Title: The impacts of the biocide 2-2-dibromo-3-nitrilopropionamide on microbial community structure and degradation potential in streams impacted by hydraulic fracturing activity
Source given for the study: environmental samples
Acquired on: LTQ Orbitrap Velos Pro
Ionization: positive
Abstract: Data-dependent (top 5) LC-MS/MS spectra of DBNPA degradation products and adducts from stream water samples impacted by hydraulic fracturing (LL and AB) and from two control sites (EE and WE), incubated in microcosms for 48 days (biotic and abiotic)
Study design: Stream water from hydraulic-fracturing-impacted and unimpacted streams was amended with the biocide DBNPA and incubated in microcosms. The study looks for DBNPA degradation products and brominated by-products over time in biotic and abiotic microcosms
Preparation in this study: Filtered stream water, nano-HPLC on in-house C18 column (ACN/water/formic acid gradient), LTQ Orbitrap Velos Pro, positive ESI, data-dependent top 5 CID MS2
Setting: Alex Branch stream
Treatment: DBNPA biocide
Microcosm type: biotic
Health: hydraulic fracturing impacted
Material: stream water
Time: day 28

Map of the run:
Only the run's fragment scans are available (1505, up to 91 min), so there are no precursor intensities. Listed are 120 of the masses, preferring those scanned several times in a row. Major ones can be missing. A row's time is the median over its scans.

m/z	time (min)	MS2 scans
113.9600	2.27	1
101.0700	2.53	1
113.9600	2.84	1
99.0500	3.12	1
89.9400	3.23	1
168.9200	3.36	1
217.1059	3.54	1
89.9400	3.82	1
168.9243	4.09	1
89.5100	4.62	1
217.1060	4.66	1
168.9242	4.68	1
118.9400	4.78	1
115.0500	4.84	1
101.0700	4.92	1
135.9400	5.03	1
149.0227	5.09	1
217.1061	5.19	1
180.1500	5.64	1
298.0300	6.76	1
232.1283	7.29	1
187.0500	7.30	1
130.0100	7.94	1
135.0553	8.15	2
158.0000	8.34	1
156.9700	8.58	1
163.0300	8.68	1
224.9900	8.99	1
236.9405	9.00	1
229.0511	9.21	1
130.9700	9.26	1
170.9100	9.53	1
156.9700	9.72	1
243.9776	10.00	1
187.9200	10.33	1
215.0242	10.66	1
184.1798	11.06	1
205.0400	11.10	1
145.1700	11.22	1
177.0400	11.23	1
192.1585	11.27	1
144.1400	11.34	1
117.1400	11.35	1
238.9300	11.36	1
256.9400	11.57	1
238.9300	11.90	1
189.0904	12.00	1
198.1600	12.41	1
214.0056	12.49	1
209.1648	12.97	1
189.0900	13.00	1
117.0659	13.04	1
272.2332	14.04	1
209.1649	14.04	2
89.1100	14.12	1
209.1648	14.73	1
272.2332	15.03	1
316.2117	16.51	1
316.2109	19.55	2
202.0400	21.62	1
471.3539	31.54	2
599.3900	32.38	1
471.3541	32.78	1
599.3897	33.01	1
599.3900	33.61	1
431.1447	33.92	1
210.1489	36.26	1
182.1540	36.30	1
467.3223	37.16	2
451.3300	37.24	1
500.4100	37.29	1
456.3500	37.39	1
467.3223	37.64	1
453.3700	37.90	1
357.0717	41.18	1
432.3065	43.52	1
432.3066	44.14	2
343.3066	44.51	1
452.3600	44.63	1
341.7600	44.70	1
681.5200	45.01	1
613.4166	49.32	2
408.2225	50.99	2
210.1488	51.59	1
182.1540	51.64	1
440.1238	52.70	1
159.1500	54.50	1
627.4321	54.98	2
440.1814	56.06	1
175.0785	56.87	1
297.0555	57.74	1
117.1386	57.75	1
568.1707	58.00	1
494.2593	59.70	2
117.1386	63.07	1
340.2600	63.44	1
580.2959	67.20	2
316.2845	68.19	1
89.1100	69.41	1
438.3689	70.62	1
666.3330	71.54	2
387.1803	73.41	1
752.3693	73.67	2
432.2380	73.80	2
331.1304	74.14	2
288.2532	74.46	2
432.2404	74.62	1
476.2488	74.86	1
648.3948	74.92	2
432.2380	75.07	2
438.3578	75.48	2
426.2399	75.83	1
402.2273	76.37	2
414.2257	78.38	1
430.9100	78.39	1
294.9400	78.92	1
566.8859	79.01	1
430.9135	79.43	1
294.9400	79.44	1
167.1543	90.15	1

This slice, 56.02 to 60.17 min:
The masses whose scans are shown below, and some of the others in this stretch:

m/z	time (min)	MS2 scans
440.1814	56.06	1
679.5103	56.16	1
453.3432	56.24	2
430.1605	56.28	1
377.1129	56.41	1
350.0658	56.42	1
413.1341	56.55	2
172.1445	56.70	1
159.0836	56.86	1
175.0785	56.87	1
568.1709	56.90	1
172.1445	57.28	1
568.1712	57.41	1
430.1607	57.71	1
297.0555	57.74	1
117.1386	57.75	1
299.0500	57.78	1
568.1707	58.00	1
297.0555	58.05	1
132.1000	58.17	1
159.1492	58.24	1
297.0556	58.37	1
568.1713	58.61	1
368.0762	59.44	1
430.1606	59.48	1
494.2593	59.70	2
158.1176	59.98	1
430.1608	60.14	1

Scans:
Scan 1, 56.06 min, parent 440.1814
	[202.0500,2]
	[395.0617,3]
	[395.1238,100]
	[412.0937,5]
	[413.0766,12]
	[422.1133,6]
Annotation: Ion C23H26N3O6+, likely [M+H]+ of C23H25N3O6; structure open. (p = 0.74). Class: Camptothecins.
Ranked candidates for C23H25N3O6 [M+H]+: 28% CCC(O)(C(=O)O)c1cc2n(c(=O)c1CO)Cc1cc3c(CN(C)C)c(O)ccc3nc1-2 | 72% not listed
Peak assignments: 395.1238: C21H19N2O6+

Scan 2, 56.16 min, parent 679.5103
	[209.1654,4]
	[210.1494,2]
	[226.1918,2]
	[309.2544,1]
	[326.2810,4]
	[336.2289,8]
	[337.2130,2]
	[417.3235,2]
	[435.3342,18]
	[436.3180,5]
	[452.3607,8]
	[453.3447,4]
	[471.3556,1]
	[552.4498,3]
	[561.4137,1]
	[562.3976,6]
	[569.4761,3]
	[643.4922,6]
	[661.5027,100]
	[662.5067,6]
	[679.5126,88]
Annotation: [M+H]+ of C36H66N6O6; best candidate, uncertain: O=C1CCCCC(=O)NCCCCCCNC(=O)CCCCC(=O)NCCCCCCNC(=O)CCCCC(=O)NCCCCCCN1. (p = 0.64).
Ranked candidates for C36H66N6O6 [M+H]+: 64% O=C1CCCCC(=O)NCCCCCCNC(=O)CCCCC(=O)NCCCCCCNC(=O)CCCCC(=O)NCCCCCCN1 | 36% not listed
Peak assignments: 679.5126: precursor | 661.5027: C36H65N6O5+ | 643.4922: C36H63N6O4+ | 562.3976: C30H52N5O5+ | 453.3447: C24H45N4O4+ | 452.3607: C24H46N5O3+ | 436.3180: C24H42N3O4+ | 435.3342: C24H43N4O3+ | 336.2289: C18H30N3O3+ | 326.2810: C18H36N3O2+

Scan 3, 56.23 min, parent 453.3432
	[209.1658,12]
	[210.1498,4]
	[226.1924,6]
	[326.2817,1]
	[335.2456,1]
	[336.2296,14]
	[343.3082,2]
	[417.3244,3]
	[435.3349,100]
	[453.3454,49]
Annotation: [M+H]+ of C24H44N4O4; best candidate, uncertain: O=C1CCCCC(=O)NCCCCCCNC(=O)CCCCC(=O)NCCCCCCN1. (p = 0.64). Class: Lactams.
Ranked candidates for C24H44N4O4 [M+H]+: 64% O=C1CCCCC(=O)NCCCCCCNC(=O)CCCCC(=O)NCCCCCCN1 | 8% O=C1CCCCCNC(=O)CCCCCNC(=O)CCCCCNC(=O)CCCCCN1 | 28% not listed
Peak assignments: 453.3454: precursor | 435.3349: C24H43N4O3+ | 226.1924: C12H24N3O+ | 209.1658: C12H21N2O+

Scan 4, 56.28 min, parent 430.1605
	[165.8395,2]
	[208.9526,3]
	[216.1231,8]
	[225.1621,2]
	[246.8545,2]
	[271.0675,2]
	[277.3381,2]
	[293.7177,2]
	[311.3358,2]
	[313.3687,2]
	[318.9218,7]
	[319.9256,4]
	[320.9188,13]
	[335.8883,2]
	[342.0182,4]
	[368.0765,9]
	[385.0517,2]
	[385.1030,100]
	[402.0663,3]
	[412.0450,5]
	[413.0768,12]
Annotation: Ion formula probably C21H24N3O7+. (p = 0.52).
Ranked candidates for C21H23N3O7 [M+H]+: 38% Amicycline, CN(C)C1C(=O)C(C(N)=O)=C(O)C2(O)C(=O)C3=C(O)c4c(ccc(N)c4O)CC3CC12 | 62% not listed
Peak assignments: 385.1030: C19H17N2O7+ | 216.1231: C10H18NO4+

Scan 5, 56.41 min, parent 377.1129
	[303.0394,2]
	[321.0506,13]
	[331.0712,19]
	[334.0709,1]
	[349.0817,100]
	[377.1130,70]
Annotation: Formula candidates: C21H17N2O5+ 0.47. Losses from the precursor: C2H4 to 349.0817, C2H6O to 331.0712, C4H8 to 321.0506.

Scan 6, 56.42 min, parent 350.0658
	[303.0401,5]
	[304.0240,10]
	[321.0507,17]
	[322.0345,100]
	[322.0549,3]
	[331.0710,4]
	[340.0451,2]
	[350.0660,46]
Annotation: Losses from the precursor: C2H4 to 322.0345, C2H6O to 304.0240.

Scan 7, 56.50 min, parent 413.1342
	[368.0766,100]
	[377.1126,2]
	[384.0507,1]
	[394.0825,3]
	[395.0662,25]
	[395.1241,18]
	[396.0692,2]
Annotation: Formula candidates: C21H21N2O7+ 0.43. Losses from the precursor: H2O to 395.1241, C2H7N to 368.0766.

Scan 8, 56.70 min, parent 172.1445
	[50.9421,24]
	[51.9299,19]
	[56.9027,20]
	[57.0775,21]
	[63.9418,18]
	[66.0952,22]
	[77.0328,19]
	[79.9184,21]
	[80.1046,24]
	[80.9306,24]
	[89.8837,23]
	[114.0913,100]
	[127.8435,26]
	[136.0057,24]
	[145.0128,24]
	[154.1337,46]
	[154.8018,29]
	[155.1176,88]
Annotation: Ion C8H18N3O+, likely [M+H]+ of C8H17N3O; structure open.

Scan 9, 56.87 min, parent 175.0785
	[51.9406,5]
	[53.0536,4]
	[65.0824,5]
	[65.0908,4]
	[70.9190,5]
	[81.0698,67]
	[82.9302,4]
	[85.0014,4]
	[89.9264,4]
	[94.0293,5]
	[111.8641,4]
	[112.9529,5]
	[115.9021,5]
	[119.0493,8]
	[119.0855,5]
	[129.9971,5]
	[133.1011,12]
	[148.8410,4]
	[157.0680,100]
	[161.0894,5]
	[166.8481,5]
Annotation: Formula candidates: C8H15O2S+ 0.46. Losses from the precursor: H2O to 157.0680. Small ions: 81.0698 C6H9+.

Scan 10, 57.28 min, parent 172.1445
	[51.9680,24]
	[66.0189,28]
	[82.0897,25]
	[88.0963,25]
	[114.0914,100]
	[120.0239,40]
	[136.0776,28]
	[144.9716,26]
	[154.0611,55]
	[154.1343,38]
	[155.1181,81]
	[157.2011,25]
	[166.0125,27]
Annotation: Ion C8H18N3O+, likely [M+H]+ of C8H17N3O; structure open.

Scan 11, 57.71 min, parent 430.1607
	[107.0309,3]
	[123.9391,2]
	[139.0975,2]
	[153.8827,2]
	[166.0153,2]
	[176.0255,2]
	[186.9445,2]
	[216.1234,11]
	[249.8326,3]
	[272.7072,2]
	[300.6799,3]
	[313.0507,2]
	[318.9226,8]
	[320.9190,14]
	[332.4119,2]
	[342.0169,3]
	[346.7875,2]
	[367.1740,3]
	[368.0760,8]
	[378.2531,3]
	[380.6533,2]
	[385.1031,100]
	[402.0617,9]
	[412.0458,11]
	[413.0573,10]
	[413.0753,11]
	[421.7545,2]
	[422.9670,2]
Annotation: Ion formula probably C21H24N3O7+. (p = 0.52).
Ranked candidates for C21H23N3O7 [M+H]+: 38% Amicycline, CN(C)C1C(=O)C(C(N)=O)=C(O)C2(O)C(=O)C3=C(O)c4c(ccc(N)c4O)CC3CC12 | 62% not listed
Peak assignments: 385.1031: C19H17N2O7+ | 216.1234: C10H18NO4+

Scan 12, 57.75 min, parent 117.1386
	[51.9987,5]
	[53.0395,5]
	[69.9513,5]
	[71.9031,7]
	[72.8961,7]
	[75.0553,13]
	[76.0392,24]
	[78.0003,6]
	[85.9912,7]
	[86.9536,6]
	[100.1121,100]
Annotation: Ion formula probably C6H17N2+. The call may need more than this one scan. (p = 0.84).
Ranked candidates for C6H16N2 [M+H]+: 19% 1,6-Hexanediamine, NCCCCCCN | 81% not listed
Peak assignments: 100.1121: C6H14N+ | 53.0395: C4H5+

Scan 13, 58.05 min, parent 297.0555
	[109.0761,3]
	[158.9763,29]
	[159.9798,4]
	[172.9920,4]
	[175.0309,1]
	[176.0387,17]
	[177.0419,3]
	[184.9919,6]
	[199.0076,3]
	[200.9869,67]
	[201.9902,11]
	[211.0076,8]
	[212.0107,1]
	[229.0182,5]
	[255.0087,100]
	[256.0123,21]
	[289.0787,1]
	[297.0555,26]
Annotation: [M+H]+, C14H14Cl2N2O, C=CCOC(Cn1ccnc1)c1ccc(Cl)cc1Cl, imazalil [level 2] Regioisomers cannot be ruled out by MS2. (Benzenoids > Benzene and substituted derivatives).
Peak assignments: 297.0555: precursor | 255.0087: C11H9Cl2N2O+ | 229.0182: C11H11Cl2O+ (piece *CC(OCC=C)c1ccc(Cl)cc1Cl) | 211.0076: C11H9Cl2+ | 200.9869: C9H7Cl2O+ | 199.0076: C10H9Cl2+ | 184.9919: C9H7Cl2+ | 176.0387: C11H9Cl+• | 175.0309: C11H8Cl+ | 172.9920: C8H7Cl2+ | 158.9763: C7H5Cl2+ | 109.0761: C6H9N2+

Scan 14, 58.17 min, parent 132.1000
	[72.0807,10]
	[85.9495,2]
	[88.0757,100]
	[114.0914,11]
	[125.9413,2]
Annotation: Small ions: 88.0757 C4H10NO+, 72.0807 C4H10N+.

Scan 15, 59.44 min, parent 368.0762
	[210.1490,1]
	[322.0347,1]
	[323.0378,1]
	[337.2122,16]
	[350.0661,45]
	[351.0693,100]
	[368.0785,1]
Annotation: Formula candidates: C14H19KNO8+ 0.10. Losses from the precursor: H2O to 350.0661.

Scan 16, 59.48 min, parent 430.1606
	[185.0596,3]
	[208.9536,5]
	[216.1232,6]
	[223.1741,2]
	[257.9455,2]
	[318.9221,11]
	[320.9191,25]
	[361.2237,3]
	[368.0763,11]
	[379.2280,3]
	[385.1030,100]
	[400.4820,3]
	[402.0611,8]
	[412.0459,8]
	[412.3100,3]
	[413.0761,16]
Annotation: Ion formula probably C21H24N3O7+. (p = 0.52).
Ranked candidates for C21H23N3O7 [M+H]+: 38% Amicycline, CN(C)C1C(=O)C(C(N)=O)=C(O)C2(O)C(=O)C3=C(O)c4c(ccc(N)c4O)CC3CC12 | 62% not listed
Peak assignments: 385.1030: C19H17N2O7+ | 216.1232: C10H18NO4+

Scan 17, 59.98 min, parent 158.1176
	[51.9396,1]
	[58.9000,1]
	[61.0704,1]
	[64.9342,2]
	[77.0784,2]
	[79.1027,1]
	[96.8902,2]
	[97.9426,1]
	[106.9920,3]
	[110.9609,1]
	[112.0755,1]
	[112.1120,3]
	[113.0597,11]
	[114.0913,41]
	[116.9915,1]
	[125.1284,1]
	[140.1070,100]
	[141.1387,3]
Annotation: Ion C8H16NO2+, likely [M+H]+ of C8H15NO2; structure open. (p = 0.89).
Peak assignments: 140.1070: C8H14NO+ | 114.0913: C6H12NO+ | 113.0597: C6H9O2+

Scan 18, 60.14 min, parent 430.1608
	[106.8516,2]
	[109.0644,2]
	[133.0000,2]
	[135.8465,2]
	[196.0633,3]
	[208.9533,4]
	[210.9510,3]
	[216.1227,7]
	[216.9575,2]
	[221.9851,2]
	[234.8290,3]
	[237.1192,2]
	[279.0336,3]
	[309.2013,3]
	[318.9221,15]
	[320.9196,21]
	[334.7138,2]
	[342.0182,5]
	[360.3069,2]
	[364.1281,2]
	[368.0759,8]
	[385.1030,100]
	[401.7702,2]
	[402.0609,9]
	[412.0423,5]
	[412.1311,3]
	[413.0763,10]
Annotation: Ion formula probably C21H24N3O7+. (p = 0.52).
Ranked candidates for C21H23N3O7 [M+H]+: 38% Amicycline, CN(C)C1C(=O)C(C(N)=O)=C(O)C2(O)C(=O)C3=C(O)c4c(ccc(N)c4O)CC3CC12 | 62% not listed
Peak assignments: 385.1030: C19H17N2O7+ | 216.1227: C10H18NO4+

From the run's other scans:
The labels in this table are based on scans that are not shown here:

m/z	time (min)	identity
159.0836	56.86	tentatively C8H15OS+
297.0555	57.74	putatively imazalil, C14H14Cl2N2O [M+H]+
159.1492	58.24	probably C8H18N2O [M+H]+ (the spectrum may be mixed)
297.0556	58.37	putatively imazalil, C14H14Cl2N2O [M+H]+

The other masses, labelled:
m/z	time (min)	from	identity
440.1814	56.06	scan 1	probably C23H25N3O6 [M+H]+
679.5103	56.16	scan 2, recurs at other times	tentatively O=C1CCCCC(=O)NCCCCCCNC(=O)CCCCC(=O)NCCCCCCNC(=O)CCCCC(=O)NCCCCCCN1, C36H66N6O6 [M+H]+, usually a lab contaminant (perhaps background, or a peak's tail)
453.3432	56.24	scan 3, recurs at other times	tentatively O=C1CCCCC(=O)NCCCCCCNC(=O)CCCCC(=O)NCCCCCCN1, C24H44N4O4 [M+H]+, usually a lab contaminant (perhaps background, or a peak's tail)
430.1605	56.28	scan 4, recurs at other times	tentatively C21H24N3O7+ (perhaps background, or a peak's tail)
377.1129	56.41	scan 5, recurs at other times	unknown (perhaps background, or a peak's tail)
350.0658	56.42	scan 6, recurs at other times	unknown (perhaps background, or a peak's tail)
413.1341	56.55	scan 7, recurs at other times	unknown (perhaps background, or a peak's tail)
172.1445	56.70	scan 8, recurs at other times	probably C8H17N3O [M+H]+ (perhaps background, or a peak's tail)
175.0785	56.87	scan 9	unknown
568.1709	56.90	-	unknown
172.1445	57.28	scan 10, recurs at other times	probably C8H17N3O [M+H]+ (perhaps background, or a peak's tail)
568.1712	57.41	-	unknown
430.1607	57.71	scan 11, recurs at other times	tentatively C21H24N3O7+ (perhaps background, or a peak's tail)
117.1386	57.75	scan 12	tentatively C6H17N2+
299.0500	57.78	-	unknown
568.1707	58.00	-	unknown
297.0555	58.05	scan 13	putatively imazalil, C14H14Cl2N2O [M+H]+
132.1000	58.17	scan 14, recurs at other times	unknown (perhaps background, or a peak's tail)
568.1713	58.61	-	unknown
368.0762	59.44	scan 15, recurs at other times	unknown (perhaps background, or a peak's tail)
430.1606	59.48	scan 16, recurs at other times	tentatively C21H24N3O7+ (perhaps background, or a peak's tail)
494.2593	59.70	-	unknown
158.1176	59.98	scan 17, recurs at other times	probably C8H15NO2 [M+H]+ (perhaps background, or a peak's tail)
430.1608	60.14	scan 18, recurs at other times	tentatively C21H24N3O7+ (perhaps background, or a peak's tail)